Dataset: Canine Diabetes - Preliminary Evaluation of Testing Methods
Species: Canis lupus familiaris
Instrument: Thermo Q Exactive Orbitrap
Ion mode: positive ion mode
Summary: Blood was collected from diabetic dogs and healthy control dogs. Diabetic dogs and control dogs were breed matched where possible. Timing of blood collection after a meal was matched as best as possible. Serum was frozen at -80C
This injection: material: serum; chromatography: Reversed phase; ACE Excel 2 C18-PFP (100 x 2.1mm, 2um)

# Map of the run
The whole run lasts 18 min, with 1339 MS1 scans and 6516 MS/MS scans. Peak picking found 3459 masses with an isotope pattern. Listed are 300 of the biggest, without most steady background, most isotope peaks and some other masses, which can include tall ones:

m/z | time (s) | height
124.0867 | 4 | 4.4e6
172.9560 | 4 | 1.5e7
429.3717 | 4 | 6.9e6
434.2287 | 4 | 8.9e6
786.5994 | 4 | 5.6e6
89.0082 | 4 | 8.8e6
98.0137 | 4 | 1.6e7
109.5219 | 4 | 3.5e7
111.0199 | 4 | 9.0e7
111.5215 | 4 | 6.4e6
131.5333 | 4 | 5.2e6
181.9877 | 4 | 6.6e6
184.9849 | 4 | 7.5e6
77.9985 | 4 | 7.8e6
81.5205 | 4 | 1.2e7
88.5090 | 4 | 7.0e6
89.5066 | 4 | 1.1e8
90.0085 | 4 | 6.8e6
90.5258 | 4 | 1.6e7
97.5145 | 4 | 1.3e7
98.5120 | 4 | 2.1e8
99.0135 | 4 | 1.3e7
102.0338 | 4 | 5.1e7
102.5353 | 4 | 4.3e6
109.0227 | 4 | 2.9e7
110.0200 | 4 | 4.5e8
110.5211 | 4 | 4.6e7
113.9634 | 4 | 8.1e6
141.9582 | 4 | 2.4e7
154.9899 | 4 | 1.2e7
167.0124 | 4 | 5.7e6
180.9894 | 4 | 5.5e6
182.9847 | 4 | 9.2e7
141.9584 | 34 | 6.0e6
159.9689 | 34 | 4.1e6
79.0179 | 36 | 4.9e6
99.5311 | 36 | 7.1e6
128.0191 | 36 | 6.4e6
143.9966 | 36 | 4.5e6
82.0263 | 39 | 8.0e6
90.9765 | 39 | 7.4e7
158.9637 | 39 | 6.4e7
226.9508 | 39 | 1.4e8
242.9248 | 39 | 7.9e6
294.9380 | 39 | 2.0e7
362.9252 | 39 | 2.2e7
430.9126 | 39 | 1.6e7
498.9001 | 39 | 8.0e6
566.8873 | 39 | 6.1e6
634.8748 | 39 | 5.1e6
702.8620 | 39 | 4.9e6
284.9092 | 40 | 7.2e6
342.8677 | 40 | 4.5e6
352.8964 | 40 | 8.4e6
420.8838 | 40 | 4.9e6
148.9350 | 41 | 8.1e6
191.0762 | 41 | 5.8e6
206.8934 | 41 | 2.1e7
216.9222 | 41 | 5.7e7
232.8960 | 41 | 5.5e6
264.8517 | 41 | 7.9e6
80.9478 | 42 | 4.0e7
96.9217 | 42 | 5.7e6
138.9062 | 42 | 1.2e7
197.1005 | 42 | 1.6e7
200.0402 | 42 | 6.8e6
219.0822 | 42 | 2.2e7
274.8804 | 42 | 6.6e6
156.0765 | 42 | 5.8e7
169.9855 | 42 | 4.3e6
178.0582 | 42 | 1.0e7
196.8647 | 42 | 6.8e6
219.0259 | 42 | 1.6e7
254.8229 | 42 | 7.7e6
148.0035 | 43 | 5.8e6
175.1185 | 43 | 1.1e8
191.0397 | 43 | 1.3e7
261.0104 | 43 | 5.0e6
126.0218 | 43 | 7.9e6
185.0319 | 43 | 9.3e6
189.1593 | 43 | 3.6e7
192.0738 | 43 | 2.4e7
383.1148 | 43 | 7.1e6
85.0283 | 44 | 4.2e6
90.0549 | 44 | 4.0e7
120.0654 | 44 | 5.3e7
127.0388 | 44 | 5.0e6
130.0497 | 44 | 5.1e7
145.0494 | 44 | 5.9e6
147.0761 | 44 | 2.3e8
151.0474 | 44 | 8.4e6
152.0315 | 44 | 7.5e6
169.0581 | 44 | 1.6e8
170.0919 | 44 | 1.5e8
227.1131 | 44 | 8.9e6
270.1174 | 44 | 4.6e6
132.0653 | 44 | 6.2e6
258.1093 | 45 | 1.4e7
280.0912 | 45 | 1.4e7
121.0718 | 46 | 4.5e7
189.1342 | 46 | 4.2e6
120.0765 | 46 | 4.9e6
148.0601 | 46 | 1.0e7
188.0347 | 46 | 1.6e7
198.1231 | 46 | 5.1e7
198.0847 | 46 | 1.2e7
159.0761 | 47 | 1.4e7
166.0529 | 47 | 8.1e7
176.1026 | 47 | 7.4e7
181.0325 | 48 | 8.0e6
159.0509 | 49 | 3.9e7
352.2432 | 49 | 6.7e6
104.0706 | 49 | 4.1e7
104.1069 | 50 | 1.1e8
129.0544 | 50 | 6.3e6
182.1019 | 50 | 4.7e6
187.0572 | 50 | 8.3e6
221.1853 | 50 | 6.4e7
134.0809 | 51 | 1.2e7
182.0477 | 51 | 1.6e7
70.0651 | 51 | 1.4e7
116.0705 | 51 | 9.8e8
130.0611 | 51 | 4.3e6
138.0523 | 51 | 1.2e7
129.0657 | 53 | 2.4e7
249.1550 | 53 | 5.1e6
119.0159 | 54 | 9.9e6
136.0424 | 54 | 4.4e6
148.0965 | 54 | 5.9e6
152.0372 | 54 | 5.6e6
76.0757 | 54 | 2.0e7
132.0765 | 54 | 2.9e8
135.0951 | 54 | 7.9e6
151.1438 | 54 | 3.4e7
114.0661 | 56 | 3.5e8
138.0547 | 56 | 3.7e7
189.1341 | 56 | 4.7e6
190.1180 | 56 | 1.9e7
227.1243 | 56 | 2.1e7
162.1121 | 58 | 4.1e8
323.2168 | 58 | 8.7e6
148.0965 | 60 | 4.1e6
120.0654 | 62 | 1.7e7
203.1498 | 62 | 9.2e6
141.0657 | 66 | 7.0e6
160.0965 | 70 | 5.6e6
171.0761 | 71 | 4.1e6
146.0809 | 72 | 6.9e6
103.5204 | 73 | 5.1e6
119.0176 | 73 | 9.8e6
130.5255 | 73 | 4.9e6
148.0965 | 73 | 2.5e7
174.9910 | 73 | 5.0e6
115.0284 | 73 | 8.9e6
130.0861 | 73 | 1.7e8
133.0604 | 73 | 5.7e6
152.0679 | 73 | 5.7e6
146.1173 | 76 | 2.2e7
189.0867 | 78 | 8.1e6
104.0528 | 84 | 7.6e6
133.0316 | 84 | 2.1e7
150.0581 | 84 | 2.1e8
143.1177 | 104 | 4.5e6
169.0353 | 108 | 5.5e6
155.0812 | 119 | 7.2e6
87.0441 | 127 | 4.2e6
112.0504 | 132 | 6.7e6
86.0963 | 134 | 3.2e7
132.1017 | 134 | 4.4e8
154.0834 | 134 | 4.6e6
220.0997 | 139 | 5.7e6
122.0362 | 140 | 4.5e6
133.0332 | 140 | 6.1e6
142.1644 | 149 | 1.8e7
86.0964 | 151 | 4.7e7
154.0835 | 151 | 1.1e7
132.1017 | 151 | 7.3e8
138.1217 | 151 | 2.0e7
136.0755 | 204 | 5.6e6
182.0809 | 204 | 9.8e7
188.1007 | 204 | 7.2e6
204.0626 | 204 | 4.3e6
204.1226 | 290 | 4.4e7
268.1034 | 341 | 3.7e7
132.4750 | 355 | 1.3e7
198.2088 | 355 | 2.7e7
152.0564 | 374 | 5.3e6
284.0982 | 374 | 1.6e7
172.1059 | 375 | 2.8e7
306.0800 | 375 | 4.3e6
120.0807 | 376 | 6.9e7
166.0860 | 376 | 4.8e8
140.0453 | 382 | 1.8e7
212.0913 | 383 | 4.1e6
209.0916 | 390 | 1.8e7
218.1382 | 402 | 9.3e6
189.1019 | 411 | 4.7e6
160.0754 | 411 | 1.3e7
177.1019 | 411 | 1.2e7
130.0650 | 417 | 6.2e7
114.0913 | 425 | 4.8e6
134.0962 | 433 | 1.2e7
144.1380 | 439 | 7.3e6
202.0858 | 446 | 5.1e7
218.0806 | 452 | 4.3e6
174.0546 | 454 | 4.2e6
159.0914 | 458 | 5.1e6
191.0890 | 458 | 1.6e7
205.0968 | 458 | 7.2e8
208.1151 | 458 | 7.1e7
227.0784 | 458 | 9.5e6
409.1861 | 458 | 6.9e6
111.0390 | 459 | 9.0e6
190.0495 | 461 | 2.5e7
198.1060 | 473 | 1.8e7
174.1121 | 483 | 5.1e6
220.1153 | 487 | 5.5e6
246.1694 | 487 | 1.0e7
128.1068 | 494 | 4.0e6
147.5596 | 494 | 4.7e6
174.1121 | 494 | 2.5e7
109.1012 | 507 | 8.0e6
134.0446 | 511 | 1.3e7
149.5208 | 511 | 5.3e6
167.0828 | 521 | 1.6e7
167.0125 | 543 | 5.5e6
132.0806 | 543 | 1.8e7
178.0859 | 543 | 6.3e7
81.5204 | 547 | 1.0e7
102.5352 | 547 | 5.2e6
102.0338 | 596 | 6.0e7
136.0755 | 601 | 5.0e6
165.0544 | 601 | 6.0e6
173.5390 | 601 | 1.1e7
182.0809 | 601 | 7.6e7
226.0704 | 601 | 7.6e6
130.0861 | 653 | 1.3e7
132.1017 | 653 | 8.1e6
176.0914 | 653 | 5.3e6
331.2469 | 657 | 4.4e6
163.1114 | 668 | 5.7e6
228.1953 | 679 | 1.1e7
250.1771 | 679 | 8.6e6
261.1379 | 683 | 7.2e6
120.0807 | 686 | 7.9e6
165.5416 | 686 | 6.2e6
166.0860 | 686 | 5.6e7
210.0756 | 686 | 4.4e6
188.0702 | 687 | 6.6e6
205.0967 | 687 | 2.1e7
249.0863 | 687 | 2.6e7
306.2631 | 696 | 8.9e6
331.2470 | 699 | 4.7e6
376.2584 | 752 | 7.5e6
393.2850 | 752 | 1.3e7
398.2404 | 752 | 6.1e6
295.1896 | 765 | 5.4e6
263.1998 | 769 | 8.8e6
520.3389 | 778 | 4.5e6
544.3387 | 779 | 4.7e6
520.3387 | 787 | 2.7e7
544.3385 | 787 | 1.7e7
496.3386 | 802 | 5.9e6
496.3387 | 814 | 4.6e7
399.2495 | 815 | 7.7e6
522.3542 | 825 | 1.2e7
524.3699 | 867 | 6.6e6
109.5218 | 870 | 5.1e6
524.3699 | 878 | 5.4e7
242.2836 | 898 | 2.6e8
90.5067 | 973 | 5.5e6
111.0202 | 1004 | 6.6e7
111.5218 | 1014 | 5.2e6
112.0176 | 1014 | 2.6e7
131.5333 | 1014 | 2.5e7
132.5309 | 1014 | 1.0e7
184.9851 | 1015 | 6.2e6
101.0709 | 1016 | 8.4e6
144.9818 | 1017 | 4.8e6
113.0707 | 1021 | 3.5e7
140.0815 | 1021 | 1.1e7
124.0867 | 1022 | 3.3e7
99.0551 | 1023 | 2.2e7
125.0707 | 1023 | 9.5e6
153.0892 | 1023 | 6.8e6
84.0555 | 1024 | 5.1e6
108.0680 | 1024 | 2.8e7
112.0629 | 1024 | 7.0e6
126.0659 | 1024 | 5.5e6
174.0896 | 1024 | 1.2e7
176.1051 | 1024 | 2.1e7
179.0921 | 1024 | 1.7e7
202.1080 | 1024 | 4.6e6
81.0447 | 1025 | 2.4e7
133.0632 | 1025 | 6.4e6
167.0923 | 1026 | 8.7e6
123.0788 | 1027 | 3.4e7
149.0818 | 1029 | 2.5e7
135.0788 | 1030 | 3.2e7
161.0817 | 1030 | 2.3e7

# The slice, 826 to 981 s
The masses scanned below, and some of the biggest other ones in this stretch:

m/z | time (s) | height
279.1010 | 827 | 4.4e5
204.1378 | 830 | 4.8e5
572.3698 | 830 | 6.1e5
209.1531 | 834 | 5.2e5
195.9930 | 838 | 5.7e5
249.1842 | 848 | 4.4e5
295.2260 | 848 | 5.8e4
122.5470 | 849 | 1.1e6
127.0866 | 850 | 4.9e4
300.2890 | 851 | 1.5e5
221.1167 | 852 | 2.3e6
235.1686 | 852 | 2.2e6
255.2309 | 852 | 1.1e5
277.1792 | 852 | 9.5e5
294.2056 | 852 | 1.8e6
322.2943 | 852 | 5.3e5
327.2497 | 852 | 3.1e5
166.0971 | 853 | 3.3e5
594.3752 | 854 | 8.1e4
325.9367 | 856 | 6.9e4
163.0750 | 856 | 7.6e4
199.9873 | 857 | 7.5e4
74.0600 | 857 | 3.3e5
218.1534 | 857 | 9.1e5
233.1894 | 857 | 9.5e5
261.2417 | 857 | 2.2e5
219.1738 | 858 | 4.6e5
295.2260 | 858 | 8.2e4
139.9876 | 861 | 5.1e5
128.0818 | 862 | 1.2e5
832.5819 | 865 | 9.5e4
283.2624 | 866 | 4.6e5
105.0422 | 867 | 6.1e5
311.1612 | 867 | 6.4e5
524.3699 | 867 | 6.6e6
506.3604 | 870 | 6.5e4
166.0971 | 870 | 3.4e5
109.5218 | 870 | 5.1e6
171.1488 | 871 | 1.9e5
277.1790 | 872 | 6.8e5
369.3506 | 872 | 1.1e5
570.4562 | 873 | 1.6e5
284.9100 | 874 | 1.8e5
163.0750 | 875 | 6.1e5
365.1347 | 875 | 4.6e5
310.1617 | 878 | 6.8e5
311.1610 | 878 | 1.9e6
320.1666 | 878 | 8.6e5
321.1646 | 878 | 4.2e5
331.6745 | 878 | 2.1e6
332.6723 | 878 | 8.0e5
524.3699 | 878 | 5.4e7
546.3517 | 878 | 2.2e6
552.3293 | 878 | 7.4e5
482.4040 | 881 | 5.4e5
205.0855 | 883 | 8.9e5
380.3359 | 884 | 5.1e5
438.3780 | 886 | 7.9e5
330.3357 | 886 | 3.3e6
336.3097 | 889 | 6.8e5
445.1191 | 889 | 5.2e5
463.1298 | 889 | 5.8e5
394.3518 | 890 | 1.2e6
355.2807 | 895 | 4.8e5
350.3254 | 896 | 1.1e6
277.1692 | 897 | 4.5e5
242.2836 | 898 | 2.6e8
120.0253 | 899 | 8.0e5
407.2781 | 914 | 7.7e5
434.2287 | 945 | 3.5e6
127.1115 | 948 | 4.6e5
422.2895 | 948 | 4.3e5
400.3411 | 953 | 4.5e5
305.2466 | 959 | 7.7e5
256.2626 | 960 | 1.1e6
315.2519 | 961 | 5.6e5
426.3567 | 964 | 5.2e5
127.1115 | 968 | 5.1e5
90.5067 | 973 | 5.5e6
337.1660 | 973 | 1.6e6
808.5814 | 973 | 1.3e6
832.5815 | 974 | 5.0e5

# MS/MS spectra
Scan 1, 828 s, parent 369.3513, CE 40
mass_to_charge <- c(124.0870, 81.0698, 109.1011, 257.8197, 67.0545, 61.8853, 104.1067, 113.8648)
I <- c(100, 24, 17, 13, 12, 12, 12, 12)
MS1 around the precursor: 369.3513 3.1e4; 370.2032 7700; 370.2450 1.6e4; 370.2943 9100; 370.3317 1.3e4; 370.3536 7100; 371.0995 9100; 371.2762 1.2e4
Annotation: Ion formula probably C27H45+. A better scan would help confirm this. Some main peaks are unassigned, so the spectrum may be mixed.

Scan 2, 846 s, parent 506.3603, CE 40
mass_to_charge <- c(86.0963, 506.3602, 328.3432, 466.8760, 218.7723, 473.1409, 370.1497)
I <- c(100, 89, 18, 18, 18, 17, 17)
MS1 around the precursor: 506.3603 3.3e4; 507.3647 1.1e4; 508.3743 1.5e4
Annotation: Ion formula probably C26H53NO6P+. Class: Glycerophospholipids.
Annotated peaks: 86.0963 C5H12N+; 506.3602 C26H53NO6P+ (precursor)

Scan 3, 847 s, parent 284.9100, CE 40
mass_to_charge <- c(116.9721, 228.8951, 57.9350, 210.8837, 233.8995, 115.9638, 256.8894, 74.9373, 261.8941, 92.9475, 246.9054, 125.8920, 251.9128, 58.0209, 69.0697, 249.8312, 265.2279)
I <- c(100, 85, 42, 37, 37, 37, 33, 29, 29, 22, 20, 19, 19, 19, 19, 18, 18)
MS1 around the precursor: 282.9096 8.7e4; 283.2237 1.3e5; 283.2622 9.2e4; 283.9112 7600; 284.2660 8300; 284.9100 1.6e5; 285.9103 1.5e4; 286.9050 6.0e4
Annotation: Likely inorganic or metal-containing ion.

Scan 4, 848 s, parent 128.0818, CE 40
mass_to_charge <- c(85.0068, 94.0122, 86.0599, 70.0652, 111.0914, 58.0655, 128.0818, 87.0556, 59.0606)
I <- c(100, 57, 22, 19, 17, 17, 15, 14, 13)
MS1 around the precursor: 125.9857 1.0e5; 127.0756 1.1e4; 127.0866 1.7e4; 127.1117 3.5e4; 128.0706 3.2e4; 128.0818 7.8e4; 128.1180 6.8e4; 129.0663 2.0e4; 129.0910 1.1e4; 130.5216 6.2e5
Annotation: Ion formula probably C5H10N3O+. This spectrum alone may not be enough to confirm it. Some main peaks are unassigned, so the spectrum may be mixed. The spectrum may be mixed.

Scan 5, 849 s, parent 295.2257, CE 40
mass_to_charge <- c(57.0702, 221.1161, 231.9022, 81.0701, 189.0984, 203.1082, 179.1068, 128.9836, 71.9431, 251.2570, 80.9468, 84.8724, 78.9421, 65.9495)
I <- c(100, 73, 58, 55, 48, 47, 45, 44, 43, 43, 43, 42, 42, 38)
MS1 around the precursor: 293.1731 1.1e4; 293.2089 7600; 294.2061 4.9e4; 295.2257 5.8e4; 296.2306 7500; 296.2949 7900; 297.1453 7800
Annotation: Ion formula probably C18H31O3+. A better scan would help confirm this. Some main peaks are unassigned, so the spectrum may be mixed.

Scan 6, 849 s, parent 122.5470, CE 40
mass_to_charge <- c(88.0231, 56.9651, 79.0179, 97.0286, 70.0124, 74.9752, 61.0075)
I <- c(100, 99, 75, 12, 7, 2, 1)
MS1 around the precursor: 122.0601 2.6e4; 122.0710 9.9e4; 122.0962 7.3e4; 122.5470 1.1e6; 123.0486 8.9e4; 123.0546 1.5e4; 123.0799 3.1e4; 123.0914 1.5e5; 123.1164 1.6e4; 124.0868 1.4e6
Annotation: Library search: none. Formula: undetermined.

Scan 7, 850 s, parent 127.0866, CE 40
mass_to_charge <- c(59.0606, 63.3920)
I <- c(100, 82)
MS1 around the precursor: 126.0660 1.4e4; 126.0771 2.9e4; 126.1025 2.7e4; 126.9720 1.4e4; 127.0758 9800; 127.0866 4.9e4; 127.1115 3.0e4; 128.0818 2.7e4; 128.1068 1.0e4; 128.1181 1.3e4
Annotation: Ion formula C6H11N2O+; adduct and structure open. A better scan would help confirm this. The spectrum may be mixed.
Annotated peaks: 59.0606 C2H7N2+ (C4H4O lost)

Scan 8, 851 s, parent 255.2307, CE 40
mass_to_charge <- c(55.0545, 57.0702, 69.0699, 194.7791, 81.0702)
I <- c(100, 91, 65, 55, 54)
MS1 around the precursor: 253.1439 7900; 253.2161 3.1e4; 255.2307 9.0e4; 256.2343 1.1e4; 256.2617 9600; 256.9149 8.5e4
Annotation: Ion formula probably C16H31O2+.
Annotated peaks: 55.0545 C4H7+; 57.0702 C4H9+; 69.0699 C5H9+; 81.0702 C6H9+

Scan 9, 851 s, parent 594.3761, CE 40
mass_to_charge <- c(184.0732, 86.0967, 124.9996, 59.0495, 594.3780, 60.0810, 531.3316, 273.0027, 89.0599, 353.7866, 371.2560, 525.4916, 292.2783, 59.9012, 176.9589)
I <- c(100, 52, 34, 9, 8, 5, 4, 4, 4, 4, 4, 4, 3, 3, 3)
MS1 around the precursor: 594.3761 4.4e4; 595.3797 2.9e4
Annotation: Probably PC 21:1;O, C29H57NO9P, as [M]+.
Annotated peaks: 59.0495 C3H7O+; 60.0810 C3H10N+; 86.0967 C5H12N+; 124.9996 C2H6O4P+; 184.0732 C5H15NO4P+; 594.3780 C29H57NO9P+ (precursor)

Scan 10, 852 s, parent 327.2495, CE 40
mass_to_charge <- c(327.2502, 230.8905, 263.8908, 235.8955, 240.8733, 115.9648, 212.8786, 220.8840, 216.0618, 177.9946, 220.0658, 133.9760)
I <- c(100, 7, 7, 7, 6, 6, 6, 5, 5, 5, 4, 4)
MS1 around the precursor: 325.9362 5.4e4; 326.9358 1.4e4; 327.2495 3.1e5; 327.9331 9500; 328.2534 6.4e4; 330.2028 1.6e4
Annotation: Ion formula C17H36NaO4+; adduct and structure open. Another ion of the same compound would help confirm this.

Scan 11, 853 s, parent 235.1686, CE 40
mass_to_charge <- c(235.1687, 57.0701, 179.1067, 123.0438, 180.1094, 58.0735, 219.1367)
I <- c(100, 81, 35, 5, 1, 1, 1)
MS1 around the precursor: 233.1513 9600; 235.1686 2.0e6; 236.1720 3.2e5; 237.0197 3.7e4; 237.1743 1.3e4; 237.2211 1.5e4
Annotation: Likely 3,5-Ditert-butyl-4-hydroxybenzaldehyde, CC(C)(C)c1cc(C=O)cc(C(C)(C)C)c1O (C15H22O2, [M+H]+).
Chance of each structure for C15H22O2 [M+H]+: 82% 3,5-Ditert-butyl-4-hydroxybenzaldehyde, CC(C)(C)c1cc(C=O)cc(C(C)(C)C)c1O; 6% 3,5-Di-tert-butylsalicylaldehyde, CC(C)(C)c1cc(C=O)c(O)c(C(C)(C)C)c1; 12% other
Annotated peaks: 57.0701 C4H9+ (piece *C(C)(C)C); 123.0438 C7H7O2+; 179.1067 C11H15O2+ (piece *c1cc(C=O)cc(C(C)(C)C)c1O); 235.1687 C15H23O2+ (precursor)

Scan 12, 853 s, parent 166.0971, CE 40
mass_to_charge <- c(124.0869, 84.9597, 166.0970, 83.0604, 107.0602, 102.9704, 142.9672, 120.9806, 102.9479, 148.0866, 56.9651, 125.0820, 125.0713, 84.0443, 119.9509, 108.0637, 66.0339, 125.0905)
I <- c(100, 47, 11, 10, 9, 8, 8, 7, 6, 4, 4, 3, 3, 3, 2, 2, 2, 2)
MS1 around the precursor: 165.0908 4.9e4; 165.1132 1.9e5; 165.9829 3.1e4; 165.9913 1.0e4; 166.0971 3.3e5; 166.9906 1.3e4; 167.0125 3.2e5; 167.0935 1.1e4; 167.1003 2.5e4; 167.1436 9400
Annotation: C8H12N3O+; most likely C8H11N3O as [M+H]+. No structure assigned.
Chance of each structure for C8H11N3O [M+H]+: 8% N-(2,4-diaminophenyl)acetamide, CC(=O)Nc1ccc(N)cc1N; 5% CC(=O)Nc1cnc(C)nc1C (in silico); 3% N-(2,5-dimethylpyrimidin-4-yl)acetamide, CC(=O)Nc1nc(C)ncc1C (in silico); 84% other
Annotated peaks: 83.0604 C4H7N2+ (C4H5NO lost); 107.0602 C6H7N2+ (C2H5NO lost); 124.0869 C6H10N3+ (C2H2O lost); 166.0970 C8H12N3O+ (precursor)

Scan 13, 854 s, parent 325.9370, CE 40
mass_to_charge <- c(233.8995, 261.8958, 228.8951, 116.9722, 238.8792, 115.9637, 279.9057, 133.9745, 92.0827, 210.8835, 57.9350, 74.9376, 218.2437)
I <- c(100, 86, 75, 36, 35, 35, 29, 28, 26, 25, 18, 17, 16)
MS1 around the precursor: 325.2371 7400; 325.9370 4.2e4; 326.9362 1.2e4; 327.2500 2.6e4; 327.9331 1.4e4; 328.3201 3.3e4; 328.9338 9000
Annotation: Likely inorganic or metal-containing ion.

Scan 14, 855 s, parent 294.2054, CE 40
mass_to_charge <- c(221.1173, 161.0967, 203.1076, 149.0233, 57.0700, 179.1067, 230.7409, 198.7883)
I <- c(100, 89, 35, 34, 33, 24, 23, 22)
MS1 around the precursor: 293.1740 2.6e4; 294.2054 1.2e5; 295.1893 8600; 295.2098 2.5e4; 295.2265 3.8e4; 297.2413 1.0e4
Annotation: C17H28NO3+; most likely C17H24O3 as [M+NH4]+. No structure assigned.
Annotated peaks: 57.0700 C4H9+; 149.0233 C8H5O3+; 161.0967 C11H13O+; 179.1067 C11H15O2+; 221.1173 C13H17O3+ (C4H11N lost)

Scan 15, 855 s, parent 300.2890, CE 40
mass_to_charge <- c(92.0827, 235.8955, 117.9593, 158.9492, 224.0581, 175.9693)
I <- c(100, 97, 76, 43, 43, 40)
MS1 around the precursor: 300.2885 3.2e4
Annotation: Ion formula C18H38NO2+; adduct and structure open. Some main peaks are unassigned, so the spectrum may be mixed.

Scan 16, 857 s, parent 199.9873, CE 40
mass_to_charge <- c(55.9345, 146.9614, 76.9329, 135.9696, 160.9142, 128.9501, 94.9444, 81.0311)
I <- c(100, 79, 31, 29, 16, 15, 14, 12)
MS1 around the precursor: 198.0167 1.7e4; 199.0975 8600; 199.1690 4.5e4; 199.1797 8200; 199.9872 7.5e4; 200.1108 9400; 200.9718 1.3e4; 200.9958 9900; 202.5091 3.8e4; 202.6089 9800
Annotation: Likely inorganic or metal-containing ion.

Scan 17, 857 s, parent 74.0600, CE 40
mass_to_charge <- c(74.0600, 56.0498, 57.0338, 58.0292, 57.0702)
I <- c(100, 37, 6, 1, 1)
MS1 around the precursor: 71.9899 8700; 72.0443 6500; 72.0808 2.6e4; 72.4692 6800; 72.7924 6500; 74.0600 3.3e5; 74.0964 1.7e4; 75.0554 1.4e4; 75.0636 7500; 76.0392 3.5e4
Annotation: [M+H]+ of C3H7NO; best candidate, uncertain: Aminoacetone, CC(=O)CN.
Chance of each structure for C3H7NO [M+H]+: 52% Aminoacetone, CC(=O)CN; 48% other
Annotated peaks: 56.0498 C3H6N+ (H2O lost); 57.0338 C3H5O+ (NH3 lost); 74.0600 C3H8NO+ (precursor)

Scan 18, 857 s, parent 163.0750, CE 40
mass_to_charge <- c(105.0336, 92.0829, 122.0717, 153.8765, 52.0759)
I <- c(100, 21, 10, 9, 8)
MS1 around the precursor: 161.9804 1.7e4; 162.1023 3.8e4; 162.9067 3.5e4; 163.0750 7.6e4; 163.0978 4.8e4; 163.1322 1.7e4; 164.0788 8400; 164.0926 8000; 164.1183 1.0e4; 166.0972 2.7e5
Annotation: C10H11O2+; most likely C10H10O2 as [M+H]+. No structure assigned. The spectrum may be mixed.
Chance of each structure for C10H10O2 [M+H]+: 33% Allyl benzoate, C=CCOC(=O)c1ccccc1; 11% 1-hexa-1,3,5-triynoxybutan-2-ol, C#CC#CC#COCC(O)CC; 10% Benzoylacetone, CC(=O)CC(=O)c1ccccc1; 46% other
Annotated peaks: 105.0336 C7H5O+ (C3H6O lost); 122.0717 C8H10O+•

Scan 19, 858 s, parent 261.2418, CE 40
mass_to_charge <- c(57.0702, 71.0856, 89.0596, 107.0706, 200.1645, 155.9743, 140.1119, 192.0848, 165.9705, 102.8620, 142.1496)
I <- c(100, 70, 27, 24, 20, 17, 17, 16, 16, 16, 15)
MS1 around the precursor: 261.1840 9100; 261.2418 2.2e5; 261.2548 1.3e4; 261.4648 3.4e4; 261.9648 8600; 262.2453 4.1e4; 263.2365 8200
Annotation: Ion formula probably C15H33O3+.
Chance of each structure for C15H32O3 [M+H]+: 25% 2-(2-undecoxyethoxy)ethanol, CCCCCCCCCCCOCCOCCO; 7% 2-[2-(8-methyldecoxy)ethoxy]ethanol, CCC(C)CCCCCCCOCCOCCO; 68% other
Annotated peaks: 57.0702 C4H9+; 71.0856 C5H11+; 107.0706 C4H11O3+

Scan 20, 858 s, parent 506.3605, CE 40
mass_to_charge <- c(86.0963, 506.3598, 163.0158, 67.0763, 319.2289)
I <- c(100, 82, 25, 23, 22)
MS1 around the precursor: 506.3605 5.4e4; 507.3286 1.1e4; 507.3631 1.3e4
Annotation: Ion formula probably C26H53NO6P+.
Annotated peaks: 86.0963 C5H12N+; 163.0158 C5H8O4P+; 506.3598 C26H53NO6P+ (precursor)

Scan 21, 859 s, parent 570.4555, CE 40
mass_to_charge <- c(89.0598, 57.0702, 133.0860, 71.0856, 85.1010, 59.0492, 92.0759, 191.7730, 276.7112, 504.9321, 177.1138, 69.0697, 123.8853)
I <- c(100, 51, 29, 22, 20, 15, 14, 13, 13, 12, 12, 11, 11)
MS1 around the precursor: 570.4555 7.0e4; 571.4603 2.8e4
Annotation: Tentatively CCCCCCCCCCCCCOCCOCCOCCOCCOCCOCCOCCOCCO or a related isomer (C29H60O9, [M+NH4]+). Class: Organooxygen compounds.
Annotated peaks: 57.0702 C4H9+; 59.0492 C3H7O+; 69.0697 C5H9+; 71.0856 C5H11+; 85.1010 C6H13+; 89.0598 C4H9O2+; 133.0860 C6H13O3+; 177.1138 C11H15NO+•

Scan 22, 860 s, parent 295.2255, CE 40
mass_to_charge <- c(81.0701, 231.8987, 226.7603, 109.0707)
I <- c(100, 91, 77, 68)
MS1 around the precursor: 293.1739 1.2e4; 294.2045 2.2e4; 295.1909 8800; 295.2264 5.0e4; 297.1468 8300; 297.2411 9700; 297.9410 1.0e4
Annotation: Ion formula probably C18H31O3+. A better scan would help confirm this. Some main peaks are unassigned, so the spectrum may be mixed.

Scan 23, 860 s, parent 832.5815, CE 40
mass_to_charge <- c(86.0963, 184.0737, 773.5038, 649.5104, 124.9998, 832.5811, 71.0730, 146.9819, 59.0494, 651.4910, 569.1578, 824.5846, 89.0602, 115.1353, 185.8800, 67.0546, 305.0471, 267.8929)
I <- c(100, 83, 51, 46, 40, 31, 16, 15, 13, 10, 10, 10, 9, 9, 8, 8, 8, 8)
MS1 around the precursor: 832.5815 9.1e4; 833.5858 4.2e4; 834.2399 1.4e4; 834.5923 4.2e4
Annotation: Ion formula probably C46H84NNaO8P+. Class: Glycerophospholipids.
Annotated peaks: 59.0494 C3H7O+; 67.0546 C5H7+; 86.0963 C5H12N+; 146.9819 C2H5NaO4P+; 832.5811 C46H84NNaO8P+ (precursor)

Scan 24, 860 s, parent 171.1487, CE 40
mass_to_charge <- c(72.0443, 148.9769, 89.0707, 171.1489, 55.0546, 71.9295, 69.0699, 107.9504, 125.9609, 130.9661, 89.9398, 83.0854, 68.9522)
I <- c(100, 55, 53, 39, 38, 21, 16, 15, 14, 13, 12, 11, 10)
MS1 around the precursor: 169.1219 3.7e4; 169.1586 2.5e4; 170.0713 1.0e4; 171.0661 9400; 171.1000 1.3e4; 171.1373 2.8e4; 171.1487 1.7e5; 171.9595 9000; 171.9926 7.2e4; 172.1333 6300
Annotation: Tentatively 3-Cyclohexyl-1,1-dimethylurea, CN(C)C(=O)NC1CCCCC1 or a related isomer (C9H18N2O, [M+H]+).
Chance of each structure for C9H18N2O [M+H]+: 42% 3-Cyclohexyl-1,1-dimethylurea, CN(C)C(=O)NC1CCCCC1; 58% other
Annotated peaks: 55.0546 C4H7+; 69.0699 C5H9+; 72.0443 C3H6NO+ (C6H13N lost); 83.0854 C6H11+ (C3H8N2O lost); 89.0707 C3H9N2O+ (C6H10 lost); 171.1489 C9H19N2O+ (precursor)

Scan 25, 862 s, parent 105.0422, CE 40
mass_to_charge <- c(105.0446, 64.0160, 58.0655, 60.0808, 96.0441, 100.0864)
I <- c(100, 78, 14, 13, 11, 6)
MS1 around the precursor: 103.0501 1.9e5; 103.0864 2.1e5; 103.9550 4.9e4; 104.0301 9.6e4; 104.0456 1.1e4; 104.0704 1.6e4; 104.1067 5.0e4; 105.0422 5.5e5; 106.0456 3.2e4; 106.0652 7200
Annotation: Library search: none. Formula: undetermined.

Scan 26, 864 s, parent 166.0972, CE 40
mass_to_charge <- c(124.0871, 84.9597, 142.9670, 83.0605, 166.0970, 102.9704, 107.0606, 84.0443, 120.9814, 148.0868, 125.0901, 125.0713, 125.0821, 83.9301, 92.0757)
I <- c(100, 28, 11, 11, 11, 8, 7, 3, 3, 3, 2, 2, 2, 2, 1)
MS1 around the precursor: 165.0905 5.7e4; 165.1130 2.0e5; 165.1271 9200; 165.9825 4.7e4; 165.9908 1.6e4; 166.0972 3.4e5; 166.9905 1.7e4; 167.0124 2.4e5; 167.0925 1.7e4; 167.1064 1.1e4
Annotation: Ion formula probably C8H12N3O+.
Chance of each structure for C8H11N3O [M+H]+: 4% N-(4,6-dimethylpyrimidin-2-yl)acetamide, CC(=O)Nc1nc(C)cc(C)n1; 3% 1-(4,6-dimethyl-1,3,5-triazin-2-yl)propan-2-one, CC(=O)Cc1nc(C)nc(C)n1; 3% N-(2,6-dimethylpyrimidin-4-yl)acetamide, CC(=O)Nc1cc(C)nc(C)n1 (in silico); 90% other
Annotated peaks: 83.0605 C4H7N2+ (C4H5NO lost); 107.0606 C6H7N2+ (C2H5NO lost); 124.0871 C6H10N3+ (C2H2O lost); 166.0970 C8H12N3O+ (precursor)

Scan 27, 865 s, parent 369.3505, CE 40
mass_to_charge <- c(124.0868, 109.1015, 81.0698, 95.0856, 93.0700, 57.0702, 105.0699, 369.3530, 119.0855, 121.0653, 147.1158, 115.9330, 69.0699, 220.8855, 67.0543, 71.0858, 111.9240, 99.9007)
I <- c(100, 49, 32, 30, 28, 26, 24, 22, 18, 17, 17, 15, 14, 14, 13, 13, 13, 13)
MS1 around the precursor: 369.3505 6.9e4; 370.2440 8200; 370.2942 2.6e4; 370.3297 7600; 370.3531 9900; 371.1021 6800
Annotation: Ion formula C27H45+; adduct and structure open. Class: Steroids and steroid derivatives. A better scan would help confirm this.
Chance of each structure: 16% Cholestan-3-One, CC(C)CCCC(C)C1CCC2C3CCC4CC(=O)CCC4(C)C3CCC12C as [M+H-H2O]+; 6% 5-beta-cholestan-3-beta,6-beta-diol, CC(C)CCCC(C)C1CCC2C3CC(O)C4CC(O)CCC4(C)C3CCC12C as [M+H-2H2O]+; 6% 5beta-cholestane-3alpha,7alpha-diol, CC(C)CCCC(C)C1CCC2C3C(O)CC4CC(O)CCC4(C)C3CCC12C as [M+H-2H2O]+; 5% 5alpha-Hydroxycholesterol, CC(C)CCCC(C)C1CCC2C3CCC4(O)CC(O)CCC4(C)C3CCC12C as [M+H-2H2O]+; 5% CC(C)CCCC(C)C1CCC2C3CCC4CC(O)CC(O)C4(C)C3CCC12C as [M+H-2H2O]+; 62% other
Annotated peaks: 57.0702 C4H9+; 67.0543 C5H7+; 69.0699 C5H9+; 71.0858 C5H11+; 81.0698 C6H9+; 93.0700 C7H9+; 95.0856 C7H11+; 105.0699 C8H9+; 109.1015 C8H13+; 119.0855 C9H11+; 369.3530 C27H45+ (precursor)

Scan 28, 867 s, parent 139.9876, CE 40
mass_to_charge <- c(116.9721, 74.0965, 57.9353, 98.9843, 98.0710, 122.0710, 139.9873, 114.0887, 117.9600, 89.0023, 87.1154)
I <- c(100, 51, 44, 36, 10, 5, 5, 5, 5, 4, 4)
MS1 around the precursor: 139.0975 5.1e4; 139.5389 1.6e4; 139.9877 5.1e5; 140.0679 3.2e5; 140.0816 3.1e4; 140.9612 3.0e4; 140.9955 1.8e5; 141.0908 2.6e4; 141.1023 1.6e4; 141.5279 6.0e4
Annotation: Likely inorganic or metal-containing ion.

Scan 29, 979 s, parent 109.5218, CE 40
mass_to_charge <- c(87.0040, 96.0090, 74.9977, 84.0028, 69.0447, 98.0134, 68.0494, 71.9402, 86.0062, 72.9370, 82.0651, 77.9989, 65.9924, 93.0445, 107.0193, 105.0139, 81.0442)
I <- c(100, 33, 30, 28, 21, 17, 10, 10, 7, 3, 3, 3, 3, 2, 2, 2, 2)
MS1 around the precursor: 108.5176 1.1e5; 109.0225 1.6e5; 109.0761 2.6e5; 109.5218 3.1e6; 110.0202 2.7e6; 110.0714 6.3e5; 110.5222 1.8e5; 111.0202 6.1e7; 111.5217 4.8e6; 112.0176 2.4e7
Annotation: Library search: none. Formula: undetermined. The spectrum may be mixed.

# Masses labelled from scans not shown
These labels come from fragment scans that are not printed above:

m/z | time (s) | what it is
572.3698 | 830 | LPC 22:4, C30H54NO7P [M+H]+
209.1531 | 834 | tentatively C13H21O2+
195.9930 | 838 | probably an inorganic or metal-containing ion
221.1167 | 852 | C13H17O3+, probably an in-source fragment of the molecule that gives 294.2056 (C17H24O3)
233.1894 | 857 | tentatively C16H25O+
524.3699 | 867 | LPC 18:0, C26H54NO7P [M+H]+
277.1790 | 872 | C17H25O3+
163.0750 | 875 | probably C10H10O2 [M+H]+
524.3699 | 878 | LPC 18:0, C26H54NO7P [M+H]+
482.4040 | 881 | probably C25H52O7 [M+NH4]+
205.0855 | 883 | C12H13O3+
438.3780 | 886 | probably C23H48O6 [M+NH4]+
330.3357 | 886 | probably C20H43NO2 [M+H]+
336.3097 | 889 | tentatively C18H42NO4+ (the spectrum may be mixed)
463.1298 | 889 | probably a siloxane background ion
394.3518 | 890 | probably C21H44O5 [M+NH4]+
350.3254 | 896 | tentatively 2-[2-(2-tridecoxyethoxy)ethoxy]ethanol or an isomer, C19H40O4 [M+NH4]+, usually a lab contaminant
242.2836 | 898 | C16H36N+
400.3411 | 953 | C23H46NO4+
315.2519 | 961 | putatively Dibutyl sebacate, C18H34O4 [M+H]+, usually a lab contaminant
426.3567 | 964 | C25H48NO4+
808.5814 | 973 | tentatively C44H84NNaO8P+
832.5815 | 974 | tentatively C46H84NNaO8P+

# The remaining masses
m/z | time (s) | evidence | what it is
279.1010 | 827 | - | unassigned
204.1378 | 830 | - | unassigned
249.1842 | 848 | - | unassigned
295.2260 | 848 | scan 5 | tentatively C18H31O3+ (the spectrum may be mixed)
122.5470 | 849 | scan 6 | unassigned
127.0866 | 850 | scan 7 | probably C6H11N2O+ (the spectrum may be mixed)
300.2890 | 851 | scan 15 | probably C18H38NO2+ (the spectrum may be mixed)
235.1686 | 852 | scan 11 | likely 3,5-Ditert-butyl-4-hydroxybenzaldehyde, C15H22O2 [M+H]+, usually a lab contaminant
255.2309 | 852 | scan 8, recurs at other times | tentatively C16H31O2+ (perhaps background, or a peak's tail)
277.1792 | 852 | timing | probably [M+H]+ of the molecule that gives 294.2056 (C17H24O3)
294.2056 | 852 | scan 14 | probably C17H24O3 [M+NH4]+
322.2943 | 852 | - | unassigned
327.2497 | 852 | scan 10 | probably C17H36NaO4+
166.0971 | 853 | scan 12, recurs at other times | probably C8H11N3O [M+H]+ (perhaps background, or a peak's tail)
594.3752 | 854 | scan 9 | likely PC 21:1;O, C29H57NO9P [M]+
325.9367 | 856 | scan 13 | probably an inorganic or metal-containing ion
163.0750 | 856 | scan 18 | probably C10H10O2 [M+H]+ (the spectrum may be mixed)
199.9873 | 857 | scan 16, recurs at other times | probably an inorganic or metal-containing ion (perhaps background, or a peak's tail)
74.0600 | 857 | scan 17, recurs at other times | tentatively Aminoacetone, C3H7NO [M+H]+ (perhaps background, or a peak's tail)
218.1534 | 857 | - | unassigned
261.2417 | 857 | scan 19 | tentatively C15H33O3+
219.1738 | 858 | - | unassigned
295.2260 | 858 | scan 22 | tentatively C18H31O3+ (the spectrum may be mixed)
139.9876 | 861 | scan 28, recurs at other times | probably an inorganic or metal-containing ion (perhaps background, or a peak's tail)
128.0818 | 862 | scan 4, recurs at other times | tentatively C5H10N3O+ (the spectrum may be mixed) (perhaps background, or a peak's tail)
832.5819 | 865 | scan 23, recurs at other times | tentatively C46H84NNaO8P+ (perhaps background, or a peak's tail)
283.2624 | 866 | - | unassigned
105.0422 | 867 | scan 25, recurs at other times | unassigned (perhaps background, or a peak's tail)
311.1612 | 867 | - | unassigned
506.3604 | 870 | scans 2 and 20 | tentatively C26H53NO6P+
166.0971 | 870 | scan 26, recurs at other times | tentatively C8H12N3O+ (perhaps background, or a peak's tail)
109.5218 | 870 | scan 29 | unassigned
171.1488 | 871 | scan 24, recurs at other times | tentatively 3-Cyclohexyl-1,1-dimethylurea or an isomer, C9H18N2O [M+H]+ (perhaps background, or a peak's tail)
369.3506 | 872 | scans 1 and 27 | tentatively C27H45+ (the spectrum may be mixed)
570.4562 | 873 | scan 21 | tentatively CCCCCCCCCCCCCOCCOCCOCCOCCOCCOCCOCCOCCO or an isomer, C29H60O9 [M+NH4]+, usually a lab contaminant
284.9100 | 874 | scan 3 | probably an inorganic or metal-containing ion
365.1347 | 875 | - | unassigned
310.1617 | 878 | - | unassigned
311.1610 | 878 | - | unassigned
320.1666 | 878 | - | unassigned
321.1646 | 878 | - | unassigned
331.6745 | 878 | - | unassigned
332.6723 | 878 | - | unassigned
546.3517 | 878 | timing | probably [M+Na]+ of the molecule that gives 524.3699 (LPC 18:0)
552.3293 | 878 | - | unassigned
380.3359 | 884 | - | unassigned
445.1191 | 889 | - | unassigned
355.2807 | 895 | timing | probably [M+Na]+ of the molecule that gives 350.3254 (tentatively 2-[2-(2-tridecoxyethoxy)ethoxy]ethanol or an isomer), usually a lab contaminant
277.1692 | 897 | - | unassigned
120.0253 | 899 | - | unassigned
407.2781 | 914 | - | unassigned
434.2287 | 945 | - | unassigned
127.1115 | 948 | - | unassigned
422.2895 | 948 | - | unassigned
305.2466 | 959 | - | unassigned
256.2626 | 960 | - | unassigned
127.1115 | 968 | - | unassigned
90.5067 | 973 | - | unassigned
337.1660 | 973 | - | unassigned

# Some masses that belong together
- At 852 s, 3 masses probably come from one molecule, C17H24O3: 294.2056 [M+NH4]+, 277.1792 [M+H]+ and 221.1167 fragment.
- At 878 s, 2 masses probably come from one molecule, LPC 18:0 (C26H54NO7P): 524.3699 [M+H]+ and 546.3517 [M+Na]+.
- At 896 s, 2 masses probably come from one molecule, tentatively 2-[2-(2-tridecoxyethoxy)ethoxy]ethanol or an isomer (C19H40O4), usually a lab contaminant: 350.3254 [M+NH4]+ and 355.2807 [M+Na]+.